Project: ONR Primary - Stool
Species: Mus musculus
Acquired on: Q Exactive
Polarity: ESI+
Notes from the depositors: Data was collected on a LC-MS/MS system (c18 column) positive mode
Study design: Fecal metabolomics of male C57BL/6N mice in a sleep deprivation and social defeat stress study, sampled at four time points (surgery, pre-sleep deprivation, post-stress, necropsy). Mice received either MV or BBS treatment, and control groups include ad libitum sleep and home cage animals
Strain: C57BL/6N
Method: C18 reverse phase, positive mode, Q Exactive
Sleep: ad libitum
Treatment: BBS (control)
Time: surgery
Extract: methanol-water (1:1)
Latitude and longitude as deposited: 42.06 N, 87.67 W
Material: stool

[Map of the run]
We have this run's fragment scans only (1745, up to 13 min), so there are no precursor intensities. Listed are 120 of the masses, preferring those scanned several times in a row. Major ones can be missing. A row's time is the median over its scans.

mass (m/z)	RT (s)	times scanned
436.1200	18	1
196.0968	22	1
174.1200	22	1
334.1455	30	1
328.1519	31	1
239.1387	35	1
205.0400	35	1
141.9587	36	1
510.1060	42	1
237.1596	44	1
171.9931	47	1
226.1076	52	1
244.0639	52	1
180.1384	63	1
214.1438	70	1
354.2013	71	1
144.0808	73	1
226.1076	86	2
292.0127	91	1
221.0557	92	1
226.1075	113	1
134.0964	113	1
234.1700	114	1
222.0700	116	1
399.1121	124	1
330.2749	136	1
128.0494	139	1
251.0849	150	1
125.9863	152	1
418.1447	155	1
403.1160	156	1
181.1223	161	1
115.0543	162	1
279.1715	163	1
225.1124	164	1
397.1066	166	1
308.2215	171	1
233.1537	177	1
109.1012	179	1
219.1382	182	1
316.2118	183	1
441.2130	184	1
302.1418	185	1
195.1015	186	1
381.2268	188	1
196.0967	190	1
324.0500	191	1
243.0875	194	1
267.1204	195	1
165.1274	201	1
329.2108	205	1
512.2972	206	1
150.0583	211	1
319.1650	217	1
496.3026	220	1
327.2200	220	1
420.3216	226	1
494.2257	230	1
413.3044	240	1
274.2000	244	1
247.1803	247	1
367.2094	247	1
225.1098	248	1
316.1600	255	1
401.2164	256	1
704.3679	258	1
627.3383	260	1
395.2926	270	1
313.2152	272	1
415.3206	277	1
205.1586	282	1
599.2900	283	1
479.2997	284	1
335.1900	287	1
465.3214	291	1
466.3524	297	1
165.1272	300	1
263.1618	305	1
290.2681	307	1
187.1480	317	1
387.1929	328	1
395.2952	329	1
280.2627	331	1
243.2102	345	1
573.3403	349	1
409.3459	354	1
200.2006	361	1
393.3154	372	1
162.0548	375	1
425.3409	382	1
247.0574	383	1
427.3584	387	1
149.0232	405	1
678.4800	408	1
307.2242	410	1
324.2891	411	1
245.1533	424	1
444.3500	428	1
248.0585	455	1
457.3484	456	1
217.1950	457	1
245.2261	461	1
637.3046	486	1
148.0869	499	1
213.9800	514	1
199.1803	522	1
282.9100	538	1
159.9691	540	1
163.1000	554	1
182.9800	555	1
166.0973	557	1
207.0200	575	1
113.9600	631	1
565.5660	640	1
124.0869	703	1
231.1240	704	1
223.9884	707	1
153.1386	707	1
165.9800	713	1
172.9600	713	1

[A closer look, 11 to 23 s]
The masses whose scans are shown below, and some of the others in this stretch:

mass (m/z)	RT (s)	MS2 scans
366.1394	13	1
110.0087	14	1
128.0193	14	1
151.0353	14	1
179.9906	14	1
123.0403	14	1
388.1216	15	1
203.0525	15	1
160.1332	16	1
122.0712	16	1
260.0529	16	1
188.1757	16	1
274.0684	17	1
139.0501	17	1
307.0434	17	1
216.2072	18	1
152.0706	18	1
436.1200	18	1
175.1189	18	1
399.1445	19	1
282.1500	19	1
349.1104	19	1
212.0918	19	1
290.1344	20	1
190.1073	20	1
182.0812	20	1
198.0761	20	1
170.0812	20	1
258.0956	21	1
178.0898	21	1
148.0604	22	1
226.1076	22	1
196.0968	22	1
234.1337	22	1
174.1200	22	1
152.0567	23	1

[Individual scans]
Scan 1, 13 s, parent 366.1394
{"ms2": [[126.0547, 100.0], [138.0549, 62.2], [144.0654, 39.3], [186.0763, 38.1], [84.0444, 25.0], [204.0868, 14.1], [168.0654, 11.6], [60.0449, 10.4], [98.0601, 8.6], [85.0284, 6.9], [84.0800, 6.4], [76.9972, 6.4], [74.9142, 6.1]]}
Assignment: The ion is C14H24NO10+. Confidence 1.00. Class: Organooxygen compounds.
Peaks: 60.0449 C2H6NO+ | 84.0444 C4H6NO+ | 84.0800 C5H10N+ | 85.0284 C4H5O2+ | 98.0601 C5H8NO+ | 126.0547 C6H8NO2+ | 138.0549 C7H8NO2+ | 144.0654 C6H10NO3+ | 168.0654 C8H10NO3+ | 186.0763 C8H12NO4+ | 204.0868 C8H14NO5+

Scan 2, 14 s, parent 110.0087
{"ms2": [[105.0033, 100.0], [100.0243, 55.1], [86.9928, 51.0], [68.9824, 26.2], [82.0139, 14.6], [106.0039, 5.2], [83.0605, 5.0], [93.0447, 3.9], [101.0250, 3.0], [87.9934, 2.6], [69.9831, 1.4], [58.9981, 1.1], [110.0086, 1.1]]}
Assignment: Reads as magnesium adduct ion (MgC3H4NO2+). Confidence 0.96.

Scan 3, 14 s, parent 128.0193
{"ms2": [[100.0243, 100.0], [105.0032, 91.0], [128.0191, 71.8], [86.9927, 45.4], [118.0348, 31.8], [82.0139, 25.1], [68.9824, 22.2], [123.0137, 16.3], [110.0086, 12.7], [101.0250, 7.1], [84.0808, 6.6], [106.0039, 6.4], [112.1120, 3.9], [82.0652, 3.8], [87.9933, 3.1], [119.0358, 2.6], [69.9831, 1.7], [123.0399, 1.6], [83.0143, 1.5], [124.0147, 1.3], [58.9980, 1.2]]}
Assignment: Reads as magnesium adduct ion (MgC3H6NO3+). Confidence 0.73.

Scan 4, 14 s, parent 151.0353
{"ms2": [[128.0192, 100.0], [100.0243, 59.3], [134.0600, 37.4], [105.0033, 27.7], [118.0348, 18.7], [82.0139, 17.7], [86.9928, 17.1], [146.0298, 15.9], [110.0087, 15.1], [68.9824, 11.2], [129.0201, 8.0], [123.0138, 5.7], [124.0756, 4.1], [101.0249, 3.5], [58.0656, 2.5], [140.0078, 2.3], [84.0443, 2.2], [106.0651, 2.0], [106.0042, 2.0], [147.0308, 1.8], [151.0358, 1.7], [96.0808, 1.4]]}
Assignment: Reads as magnesium adduct ion (MgC5H7N2O2+). Confidence 0.65.

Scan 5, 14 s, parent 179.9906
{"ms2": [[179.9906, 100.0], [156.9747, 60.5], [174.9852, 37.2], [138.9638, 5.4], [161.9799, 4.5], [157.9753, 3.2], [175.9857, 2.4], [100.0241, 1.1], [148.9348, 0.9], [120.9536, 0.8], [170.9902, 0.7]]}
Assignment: Likely inorganic or metal-containing ion. Confidence 0.80.

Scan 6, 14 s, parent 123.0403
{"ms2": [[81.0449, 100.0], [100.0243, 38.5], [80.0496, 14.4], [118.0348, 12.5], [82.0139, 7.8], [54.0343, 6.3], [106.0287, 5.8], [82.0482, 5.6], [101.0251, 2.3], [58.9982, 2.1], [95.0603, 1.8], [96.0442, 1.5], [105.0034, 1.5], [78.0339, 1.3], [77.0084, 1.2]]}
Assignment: Reads as magnesium adduct ion (MgC4H7N2O+). Confidence 0.65.

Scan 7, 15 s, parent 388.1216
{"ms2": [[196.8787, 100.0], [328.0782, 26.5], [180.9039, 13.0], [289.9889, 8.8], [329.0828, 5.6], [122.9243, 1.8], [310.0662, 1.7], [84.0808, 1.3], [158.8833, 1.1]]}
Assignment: The ion is C14H23NNaO10+. Another ion of the same compound would help confirm this. Some main peaks are unassigned, so the spectrum may be mixed.

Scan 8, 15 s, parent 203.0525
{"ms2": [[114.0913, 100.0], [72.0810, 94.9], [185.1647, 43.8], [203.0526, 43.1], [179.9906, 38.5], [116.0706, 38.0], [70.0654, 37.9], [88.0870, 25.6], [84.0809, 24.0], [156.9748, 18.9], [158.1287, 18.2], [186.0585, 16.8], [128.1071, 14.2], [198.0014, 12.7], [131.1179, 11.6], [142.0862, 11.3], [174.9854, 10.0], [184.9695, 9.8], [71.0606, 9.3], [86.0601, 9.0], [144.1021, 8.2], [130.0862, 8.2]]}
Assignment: Low-mass fragments fit 71.0606 C3H7N2+.

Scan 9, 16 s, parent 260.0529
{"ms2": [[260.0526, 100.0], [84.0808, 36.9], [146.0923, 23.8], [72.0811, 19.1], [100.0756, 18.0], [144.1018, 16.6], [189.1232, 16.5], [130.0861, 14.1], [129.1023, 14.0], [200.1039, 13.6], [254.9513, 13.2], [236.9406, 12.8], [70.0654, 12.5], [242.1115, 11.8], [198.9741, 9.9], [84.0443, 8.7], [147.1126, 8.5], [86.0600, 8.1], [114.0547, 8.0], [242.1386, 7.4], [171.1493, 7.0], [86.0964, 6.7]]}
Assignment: Tentative composition C6H15NO8P+. This spectrum alone may not be enough to confirm it.

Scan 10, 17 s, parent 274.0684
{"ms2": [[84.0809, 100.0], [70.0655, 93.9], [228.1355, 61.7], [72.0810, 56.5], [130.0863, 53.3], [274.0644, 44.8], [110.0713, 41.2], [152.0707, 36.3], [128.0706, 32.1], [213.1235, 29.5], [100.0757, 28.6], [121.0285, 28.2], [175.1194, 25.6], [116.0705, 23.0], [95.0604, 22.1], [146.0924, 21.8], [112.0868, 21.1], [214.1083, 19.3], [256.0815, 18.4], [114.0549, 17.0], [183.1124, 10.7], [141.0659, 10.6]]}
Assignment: Low-mass fragments fit 152.0707 C8H10NO2+, 146.0924 C5H12N3O2+, 141.0659 C6H9N2O2+, 130.0863 C6H12NO2+, 128.0706 C6H10NO2+, 116.0705 C5H10NO2+, 114.0549 C5H8NO2+, 112.0868 C5H10N3+, 110.0713 C5H8N3+, 100.0757 C5H10NO+, 95.0604 C5H7N2+, 84.0809 C5H10N+, 72.0810 C4H10N+, 70.0655 C4H8N+. Commonly read as 110.0713 (histidine immonium), 84.0809 (lysine or pipecolate immonium), 70.0655 (proline immonium), though other structures fit.

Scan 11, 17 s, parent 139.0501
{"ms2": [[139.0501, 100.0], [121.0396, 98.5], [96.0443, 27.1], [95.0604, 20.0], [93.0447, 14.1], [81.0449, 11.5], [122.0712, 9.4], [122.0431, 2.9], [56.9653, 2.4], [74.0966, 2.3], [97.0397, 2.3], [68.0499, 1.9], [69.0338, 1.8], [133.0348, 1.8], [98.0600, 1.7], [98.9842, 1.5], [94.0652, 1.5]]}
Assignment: [M+H]+ of C6H6N2O2. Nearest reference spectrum Urocanic acid, O=C(O)C=Cc1c[nH]cn1; the fit is partial, so an isomer is as likely. (Organoheterocyclic compounds / Azoles).
Peaks: 68.0499 C4H6N+ (loss of C2HNO2) | 93.0447 C5H5N2+ (loss of CH2O2) | 95.0604 C5H7N2+ (loss of CO2) | 97.0397 C4H5N2O+ (loss of C2H2O) | 121.0396 C6H5N2O+ (loss of H2O) | 139.0501 precursor

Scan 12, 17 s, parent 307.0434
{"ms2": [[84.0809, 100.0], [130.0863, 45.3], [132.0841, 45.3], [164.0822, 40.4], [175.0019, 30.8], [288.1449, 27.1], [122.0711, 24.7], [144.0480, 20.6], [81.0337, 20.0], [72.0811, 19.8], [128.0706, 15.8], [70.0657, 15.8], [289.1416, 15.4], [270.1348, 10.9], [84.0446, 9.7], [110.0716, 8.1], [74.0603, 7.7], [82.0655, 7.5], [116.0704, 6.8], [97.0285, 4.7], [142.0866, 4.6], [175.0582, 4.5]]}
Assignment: Losses from the precursor: C5H8O4 to 175.0019. Low-mass fragments fit 130.0863 C6H12NO2+, 128.0706 C6H10NO2+, 122.0711 C6H8N3+, 116.0704 C5H10NO2+, 84.0809 C5H10N+, 84.0446 C4H6NO+, 82.0655 C5H8N+, 81.0337 C5H5O+, 74.0603 C3H8NO+, 72.0811 C4H10N+, 70.0657 C4H8N+. Commonly read as 84.0809 (lysine or pipecolate immonium), 70.0657 (proline immonium), though other structures fit.

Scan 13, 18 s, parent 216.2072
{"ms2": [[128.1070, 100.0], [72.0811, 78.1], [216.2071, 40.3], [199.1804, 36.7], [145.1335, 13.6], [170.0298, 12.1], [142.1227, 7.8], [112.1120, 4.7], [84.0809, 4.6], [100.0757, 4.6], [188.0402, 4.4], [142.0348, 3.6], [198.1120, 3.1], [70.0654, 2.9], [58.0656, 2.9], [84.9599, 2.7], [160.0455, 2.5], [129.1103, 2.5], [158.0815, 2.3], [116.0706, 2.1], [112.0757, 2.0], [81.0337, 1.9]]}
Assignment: Likely formula C11H25N3O ([M+H]+, ion C11H26N3O+). Confidence 0.99. Class: Carboximidic acids and derivatives.
Peaks: 72.0811 C4H10N+ | 84.0809 C5H10N+ | 100.0757 C5H10NO+ | 112.1120 C7H14N+ | 128.1070 C7H14NO+ (loss of C4H12N2) | 142.1227 C8H16NO+ (loss of C3H10N2) | 145.1335 C7H17N2O+ (loss of C4H9N) | 199.1804 C11H23N2O+ (loss of NH3) | 216.2071 precursor
Candidates for C11H25N3O [M+H]+, with the chance of each: CCCC(=O)NCCCNCCCCN (in silico): 11% | N-[3-(4-aminobutylamino)propyl]-2-methylpropanamide, CC(C)C(=O)NCCCNCCCCN (in silico): 4% | other: 85%

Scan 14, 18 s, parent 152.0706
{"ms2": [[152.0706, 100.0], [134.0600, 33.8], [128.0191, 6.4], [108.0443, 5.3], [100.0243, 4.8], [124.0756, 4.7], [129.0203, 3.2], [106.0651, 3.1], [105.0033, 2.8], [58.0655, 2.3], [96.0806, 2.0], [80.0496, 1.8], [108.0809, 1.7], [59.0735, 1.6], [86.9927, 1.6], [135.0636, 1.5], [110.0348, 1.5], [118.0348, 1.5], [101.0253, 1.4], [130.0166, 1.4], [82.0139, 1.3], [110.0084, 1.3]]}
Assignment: The ion is C8H10NO2+. Confidence 0.92.
Peaks: 80.0496 C5H6N+ (loss of C3H4O2) | 96.0806 C6H10N+ (loss of C2O2) | 106.0651 C7H8N+ (loss of CH2O2) | 108.0443 C6H6NO+ (loss of C2H4O) | 108.0809 C7H10N+ (loss of CO2) | 124.0756 C7H10NO+ (loss of CO) | 134.0600 C8H8NO+ (loss of H2O) | 152.0706 precursor
Candidates for C8H11NO3 [M+H-H2O]+, with the chance of each: 1-(2-hydroxyethyl)-5-(hydroxymethyl)pyrrole-2-carbaldehyde, O=Cc1ccc(CO)n1CCO: 29% | other: 71%

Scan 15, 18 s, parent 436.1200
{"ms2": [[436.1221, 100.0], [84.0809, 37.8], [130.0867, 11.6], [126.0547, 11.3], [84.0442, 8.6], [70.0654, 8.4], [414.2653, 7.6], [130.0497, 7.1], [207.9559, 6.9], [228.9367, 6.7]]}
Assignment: Low-mass fragments fit 130.0867 C6H12NO2+, 130.0497 C5H8NO3+, 126.0547 C6H8NO2+, 84.0809 C5H10N+, 84.0442 C4H6NO+, 70.0654 C4H8N+. Commonly read as 84.0809 (lysine or pipecolate immonium), 84.0442 (glutamate or glutamine fragment), 70.0654 (proline immonium), though other structures fit.

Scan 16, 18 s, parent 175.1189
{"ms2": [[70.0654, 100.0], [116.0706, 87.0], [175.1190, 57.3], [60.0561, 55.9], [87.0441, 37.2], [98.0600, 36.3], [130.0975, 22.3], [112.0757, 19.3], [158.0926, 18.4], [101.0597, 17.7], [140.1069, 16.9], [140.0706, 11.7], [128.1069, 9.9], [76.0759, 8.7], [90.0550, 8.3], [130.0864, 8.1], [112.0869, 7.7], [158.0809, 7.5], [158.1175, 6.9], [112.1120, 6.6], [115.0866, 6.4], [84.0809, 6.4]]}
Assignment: Level 3: C6H14N4O2 | [M+H]+ | Arginine or isomer | N=C(N)NCCCC(N)C(=O)O.
Peaks: 70.0654 C4H8N+ | 98.0600 C5H8NO+ (loss of CH7N3O) | 112.0869 C5H10N3+ (loss of CH5NO2) | 115.0866 C5H11N2O+ (loss of CH4N2O) | 116.0706 C5H10NO2+ (loss of CH5N3) | 130.0975 C5H12N3O+ (loss of CH3NO) | 158.0926 C6H12N3O2+ (loss of NH3) | 175.1190 precursor

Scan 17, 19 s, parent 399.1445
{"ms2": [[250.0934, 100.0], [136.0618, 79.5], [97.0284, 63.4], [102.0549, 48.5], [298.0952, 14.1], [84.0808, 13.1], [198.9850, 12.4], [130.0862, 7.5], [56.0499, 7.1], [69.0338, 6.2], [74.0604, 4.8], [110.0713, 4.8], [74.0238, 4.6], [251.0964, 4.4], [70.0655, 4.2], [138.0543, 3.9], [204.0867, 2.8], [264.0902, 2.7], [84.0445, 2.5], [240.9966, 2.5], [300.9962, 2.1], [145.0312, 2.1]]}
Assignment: S-adenosyl-L-methionine, C15H22N6O5S, [M+H]+, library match (level 2). SMILES C[S+](CCC(N)C(=O)[O-])CC1OC(n2cnc3c(N)ncnc32)C(O)C1O. Class: Nucleosides, nucleotides, and analogues > 5-deoxyribonucleosides.
Peaks: 56.0499 C3H6N+ | 69.0338 C4H5O+ | 74.0238 C2H4NO2+ | 74.0604 C3H8NO+ | 84.0445 C4H6NO+ | 97.0284 C5H5O2+ | 102.0549 C4H8NO2+ | 136.0618 C5H6N5+ protonated adenine | 145.0312 C6H9O2S+ | 250.0934 C10H12N5O3+ (piece *CC1OC(n2cnc3c(N)ncnc32)C(O)C1O)

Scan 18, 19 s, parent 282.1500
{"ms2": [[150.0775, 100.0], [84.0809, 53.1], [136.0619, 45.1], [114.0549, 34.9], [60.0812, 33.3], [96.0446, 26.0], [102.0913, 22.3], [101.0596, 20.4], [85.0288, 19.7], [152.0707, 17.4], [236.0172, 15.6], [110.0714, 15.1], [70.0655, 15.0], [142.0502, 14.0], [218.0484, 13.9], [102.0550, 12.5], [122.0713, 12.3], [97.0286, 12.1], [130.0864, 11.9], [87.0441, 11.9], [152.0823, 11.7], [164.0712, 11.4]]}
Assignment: Low-mass fragments fit 152.0707 C8H10NO2+, 150.0775 C6H8N5+, 136.0619 C5H6N5+, 130.0864 C6H12NO2+, 122.0713 C6H8N3+, 110.0714 C5H8N3+, 102.0913 C5H12NO+, 102.0550 C4H8NO2+, 101.0596 C5H9O2+, 97.0286 C5H5O2+, 96.0446 C5H6NO+, 87.0441 C4H7O2+, 85.0288 C4H5O2+, 84.0809 C5H10N+, 70.0655 C4H8N+, 60.0812 C3H10N+. Commonly read as 136.0619 (protonated adenine), 110.0714 (histidine immonium), 85.0288 (the acylcarnitine marker), though other structures fit.

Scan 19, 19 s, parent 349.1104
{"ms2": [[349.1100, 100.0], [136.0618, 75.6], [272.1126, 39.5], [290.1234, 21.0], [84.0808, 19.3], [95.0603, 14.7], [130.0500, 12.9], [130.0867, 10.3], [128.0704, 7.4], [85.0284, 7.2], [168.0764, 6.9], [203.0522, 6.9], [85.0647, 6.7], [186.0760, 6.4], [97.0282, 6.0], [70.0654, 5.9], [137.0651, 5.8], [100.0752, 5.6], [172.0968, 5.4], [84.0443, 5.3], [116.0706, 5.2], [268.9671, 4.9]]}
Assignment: Low-mass fragments fit 172.0968 C8H14NO3+, 168.0764 C7H10N3O2+, 136.0618 C5H6N5+, 130.0867 C6H12NO2+, 130.0500 C5H8NO3+, 128.0704 C6H10NO2+, 116.0706 C5H10NO2+, 97.0282 C5H5O2+, 95.0603 C5H7N2+, 85.0647 C5H9O+, 85.0284 C4H5O2+, 84.0808 C5H10N+, 84.0443 C4H6NO+, 70.0654 C4H8N+. Commonly read as 136.0618 (protonated adenine), 84.0808 (lysine or pipecolate immonium), though other structures fit.

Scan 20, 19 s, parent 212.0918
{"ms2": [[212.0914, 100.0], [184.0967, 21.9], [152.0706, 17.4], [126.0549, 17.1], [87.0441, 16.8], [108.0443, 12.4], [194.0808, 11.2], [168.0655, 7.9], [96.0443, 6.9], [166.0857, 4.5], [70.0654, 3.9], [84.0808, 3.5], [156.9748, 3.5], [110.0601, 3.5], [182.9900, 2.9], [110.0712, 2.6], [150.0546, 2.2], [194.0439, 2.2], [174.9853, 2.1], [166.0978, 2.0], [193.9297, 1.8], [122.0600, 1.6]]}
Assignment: Likely formula C10H13NO4 ([M+H]+, ion C10H14NO4+). Confidence 0.79.
Peaks: 70.0654 C4H8N+ | 84.0808 C5H10N+ | 87.0441 C4H7O2+ | 96.0443 C5H6NO+ | 108.0443 C6H6NO+ | 110.0601 C6H8NO+ | 122.0600 C7H8NO+ (loss of C3H6O3) | 126.0549 C6H8NO2+ (loss of C4H6O2) | 150.0546 C8H8NO2+ (loss of C2H6O2) | 152.0706 C8H10NO2+ (loss of C2H4O2) | 166.0857 C9H12NO2+ (loss of CH2O2) | 168.0655 C8H10NO3+ (loss of C2H4O) | 184.0967 C9H14NO3+ (loss of CO) | 194.0808 C10H12NO3+ (loss of H2O) | 212.0914 precursor
Candidates for C10H13NO4 [M+H]+, with the chance of each: 4-[2-formyl-5-(hydroxymethyl)pyrrol-1-yl]butanoic acid, O=Cc1ccc(CO)n1CCCC(=O)O: 14% | other: 86%

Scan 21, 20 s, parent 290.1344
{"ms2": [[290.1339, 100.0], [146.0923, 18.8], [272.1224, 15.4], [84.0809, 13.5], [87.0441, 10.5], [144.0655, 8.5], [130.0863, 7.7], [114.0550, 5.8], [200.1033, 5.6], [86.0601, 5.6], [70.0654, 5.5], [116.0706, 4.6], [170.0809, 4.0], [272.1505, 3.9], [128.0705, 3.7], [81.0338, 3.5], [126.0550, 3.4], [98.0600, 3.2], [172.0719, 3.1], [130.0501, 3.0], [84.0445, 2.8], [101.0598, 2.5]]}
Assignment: The ion is C11H20N3O6+. This scan alone may not settle the call. Confidence 0.91.
Peaks: 70.0654 C4H8N+ | 81.0338 C5H5O+ | 84.0445 C4H6NO+ | 84.0809 C5H10N+ | 86.0601 C4H8NO+ | 87.0441 C4H7O2+ | 98.0600 C5H8NO+ | 101.0598 C5H9O2+ | 114.0550 C5H8NO2+ | 116.0706 C5H10NO2+ | 126.0550 C6H8NO2+ | 128.0705 C6H10NO2+ | 130.0501 C5H8NO3+ | 130.0863 C6H12NO2+ | 144.0655 C6H10NO3+ | 146.0923 C5H12N3O2+ | 170.0809 C8H12NO3+ | 172.0719 C6H10N3O3+ | 200.1033 C8H14N3O3+ (loss of C3H6O3) | 290.1339 precursor

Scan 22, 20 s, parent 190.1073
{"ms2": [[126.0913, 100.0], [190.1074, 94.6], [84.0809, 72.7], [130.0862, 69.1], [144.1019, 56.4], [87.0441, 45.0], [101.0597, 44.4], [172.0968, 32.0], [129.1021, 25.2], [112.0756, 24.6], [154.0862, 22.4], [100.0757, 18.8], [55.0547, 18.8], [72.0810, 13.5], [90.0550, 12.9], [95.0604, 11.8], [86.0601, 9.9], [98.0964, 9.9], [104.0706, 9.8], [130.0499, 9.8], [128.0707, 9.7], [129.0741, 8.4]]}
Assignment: The ion is C8H16NO4+. Confidence 1.00. Class: Carboxylic acids and derivatives.
Peaks: 55.0547 C4H7+ | 72.0810 C4H10N+ | 84.0809 C5H10N+ | 86.0601 C4H8NO+ | 87.0441 C4H7O2+ | 90.0550 C3H8NO2+ | 98.0964 C6H12N+ (loss of C2H4O4) | 100.0757 C5H10NO+ (loss of C3H6O3) | 101.0597 C5H9O2+ (loss of C3H7NO2) | 104.0706 C4H10NO2+ (loss of C4H6O2) | 112.0756 C6H10NO+ (loss of C2H6O3) | 126.0913 C7H12NO+ (loss of CH2O2 + H2O) | 128.0707 C6H10NO2+ (loss of C2H6O2) | 130.0499 C5H8NO3+ (loss of C3H8O) | 130.0862 C6H12NO2+ (loss of C2H4O2) | 144.1019 C7H14NO2+ (loss of CH2O2) | 154.0862 C8H12NO2+ (loss of 2 H2O) | 172.0968 C8H14NO3+ (loss of H2O) | 190.1074 precursor

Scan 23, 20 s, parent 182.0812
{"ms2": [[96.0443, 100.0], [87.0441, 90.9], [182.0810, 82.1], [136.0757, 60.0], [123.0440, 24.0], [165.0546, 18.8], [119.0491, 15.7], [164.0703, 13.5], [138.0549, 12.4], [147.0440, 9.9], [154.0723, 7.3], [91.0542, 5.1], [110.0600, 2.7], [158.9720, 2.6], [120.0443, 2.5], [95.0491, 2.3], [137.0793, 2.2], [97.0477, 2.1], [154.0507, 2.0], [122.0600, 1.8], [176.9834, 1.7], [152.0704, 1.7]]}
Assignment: The ion is C9H12NO3+. Confidence 1.00.
Peaks: 87.0441 C4H7O2+ (loss of C5H5NO) | 91.0542 C7H7+ (loss of C2H5NO3) | 96.0443 C5H6NO+ (loss of C4H6O2) | 119.0491 C8H7O+ (loss of CH5NO2) | 123.0440 C7H7O2+ (loss of C2H5NO) | 136.0757 C8H10NO+ (loss of CH2O2) | 138.0549 C7H8NO2+ (loss of C2H4O) | 147.0440 C9H7O2+ (loss of H2O + NH3) | 164.0703 C9H10NO2+ (loss of H2O) | 165.0546 C9H9O3+ (loss of NH3) | 182.0810 precursor

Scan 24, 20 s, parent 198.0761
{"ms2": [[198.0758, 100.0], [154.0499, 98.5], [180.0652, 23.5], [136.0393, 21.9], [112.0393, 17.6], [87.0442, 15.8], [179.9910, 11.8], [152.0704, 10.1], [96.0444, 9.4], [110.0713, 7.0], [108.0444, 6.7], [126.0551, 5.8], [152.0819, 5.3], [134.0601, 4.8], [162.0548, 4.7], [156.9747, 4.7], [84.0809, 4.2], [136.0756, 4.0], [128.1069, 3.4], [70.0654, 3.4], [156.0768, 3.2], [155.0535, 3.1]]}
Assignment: The ion is C9H12NO4+. Confidence 0.99.
Peaks: 84.0809 C5H10N+ | 87.0442 C4H7O2+ | 96.0444 C5H6NO+ | 108.0444 C6H6NO+ (loss of C3H6O3) | 112.0393 C5H6NO2+ (loss of C4H6O2) | 126.0551 C6H8NO2+ (loss of C3H4O2) | 134.0601 C8H8NO+ (loss of CH2O2 + H2O) | 136.0393 C7H6NO2+ (loss of C2H6O2) | 136.0756 C8H10NO+ (loss of CH2O3) | 152.0704 C8H10NO2+ (loss of CH2O2) | 154.0499 C7H8NO3+ (loss of C2H4O) | 162.0548 C9H8NO2+ (loss of 2 H2O) | 180.0652 C9H10NO3+ (loss of H2O) | 198.0758 precursor

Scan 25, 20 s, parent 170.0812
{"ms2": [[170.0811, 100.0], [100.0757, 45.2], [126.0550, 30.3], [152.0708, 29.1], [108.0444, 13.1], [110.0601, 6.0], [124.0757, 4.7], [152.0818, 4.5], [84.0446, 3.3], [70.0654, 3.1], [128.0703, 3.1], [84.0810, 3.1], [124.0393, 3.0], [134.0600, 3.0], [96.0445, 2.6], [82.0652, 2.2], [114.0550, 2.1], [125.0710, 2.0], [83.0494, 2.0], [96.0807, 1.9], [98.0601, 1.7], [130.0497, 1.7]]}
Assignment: The ion is C8H12NO3+. Confidence 0.99.
Peaks: 70.0654 C4H8N+ | 82.0652 C5H8N+ (loss of C3H4O3) | 83.0494 C5H7O+ (loss of C3H5NO2) | 84.0446 C4H6NO+ (loss of C4H6O2) | 84.0810 C5H10N+ (loss of C3H2O3) | 96.0445 C5H6NO+ (loss of C3H6O2) | 96.0807 C6H10N+ (loss of C2H2O3) | 100.0757 C5H10NO+ (loss of C3H2O2) | 108.0444 C6H6NO+ (loss of C2H6O2) | 110.0601 C6H8NO+ (loss of C2H4O2) | 114.0550 C5H8NO2+ (loss of C3H4O) | 124.0393 C6H6NO2+ (loss of C2H6O) | 124.0757 C7H10NO+ (loss of CH2O2) | 126.0550 C6H8NO2+ (loss of C2H4O) | 128.0703 C6H10NO2+ (loss of C2H2O) | 134.0600 C8H8NO+ (loss of 2 H2O) | 152.0708 C8H10NO2+ (loss of H2O) | 170.0811 precursor

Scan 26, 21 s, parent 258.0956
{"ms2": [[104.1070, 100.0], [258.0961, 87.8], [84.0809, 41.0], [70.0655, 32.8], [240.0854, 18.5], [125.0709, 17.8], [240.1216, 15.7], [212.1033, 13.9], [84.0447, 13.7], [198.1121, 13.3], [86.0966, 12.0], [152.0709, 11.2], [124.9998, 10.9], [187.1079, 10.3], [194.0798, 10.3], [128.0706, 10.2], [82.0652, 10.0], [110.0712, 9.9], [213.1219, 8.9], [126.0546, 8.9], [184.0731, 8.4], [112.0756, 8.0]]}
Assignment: Tentative composition C9H17NNaO6+. Another ion of the same compound would help confirm this. Confidence 0.83.
Peaks: 70.0655 C4H8N+ | 82.0652 C5H8N+ | 84.0447 C4H6NO+ | 84.0809 C5H10N+ | 86.0966 C5H12N+ | 104.1070 C5H14NO+ | 112.0756 C6H10NO+ | 126.0546 C6H8NO2+ | 128.0706 C6H10NO2+ | 152.0709 C8H10NO2+ | 258.0961 precursor

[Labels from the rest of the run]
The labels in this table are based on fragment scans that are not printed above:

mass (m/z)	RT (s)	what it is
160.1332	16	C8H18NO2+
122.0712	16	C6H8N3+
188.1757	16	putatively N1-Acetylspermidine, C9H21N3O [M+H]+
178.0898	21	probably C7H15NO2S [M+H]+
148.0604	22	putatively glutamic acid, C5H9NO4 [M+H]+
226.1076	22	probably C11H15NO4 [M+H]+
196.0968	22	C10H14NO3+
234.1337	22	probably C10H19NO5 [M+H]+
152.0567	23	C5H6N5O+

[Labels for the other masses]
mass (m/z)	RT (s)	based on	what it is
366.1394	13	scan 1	C14H24NO10+
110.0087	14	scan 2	probably a magnesium adduct ion
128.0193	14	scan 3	probably a magnesium adduct ion
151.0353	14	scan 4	probably a magnesium adduct ion
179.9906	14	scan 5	probably an inorganic or metal-containing ion
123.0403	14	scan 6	probably a magnesium adduct ion
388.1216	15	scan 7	probably C14H23NNaO10+ (the spectrum may be mixed)
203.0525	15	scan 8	no label
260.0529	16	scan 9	tentatively C6H15NO8P+
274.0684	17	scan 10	no label
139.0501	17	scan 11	tentatively Urocanic acid or an isomer, C6H6N2O2 [M+H]+
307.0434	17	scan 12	no label
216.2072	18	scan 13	probably C11H25N3O [M+H]+
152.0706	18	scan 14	C8H10NO2+
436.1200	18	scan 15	no label
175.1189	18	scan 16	tentatively Arginine or an isomer, C6H14N4O2 [M+H]+
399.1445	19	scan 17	putatively S-adenosyl-L-methionine, C15H22N6O5S [M+H]+
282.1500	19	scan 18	no label
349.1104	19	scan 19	no label
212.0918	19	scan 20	probably C10H13NO4 [M+H]+
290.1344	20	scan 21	probably C11H20N3O6+
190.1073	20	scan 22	C8H16NO4+
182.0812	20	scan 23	C9H12NO3+
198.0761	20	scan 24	C9H12NO4+
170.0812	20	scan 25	C8H12NO3+
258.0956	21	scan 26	tentatively C9H17NNaO6+
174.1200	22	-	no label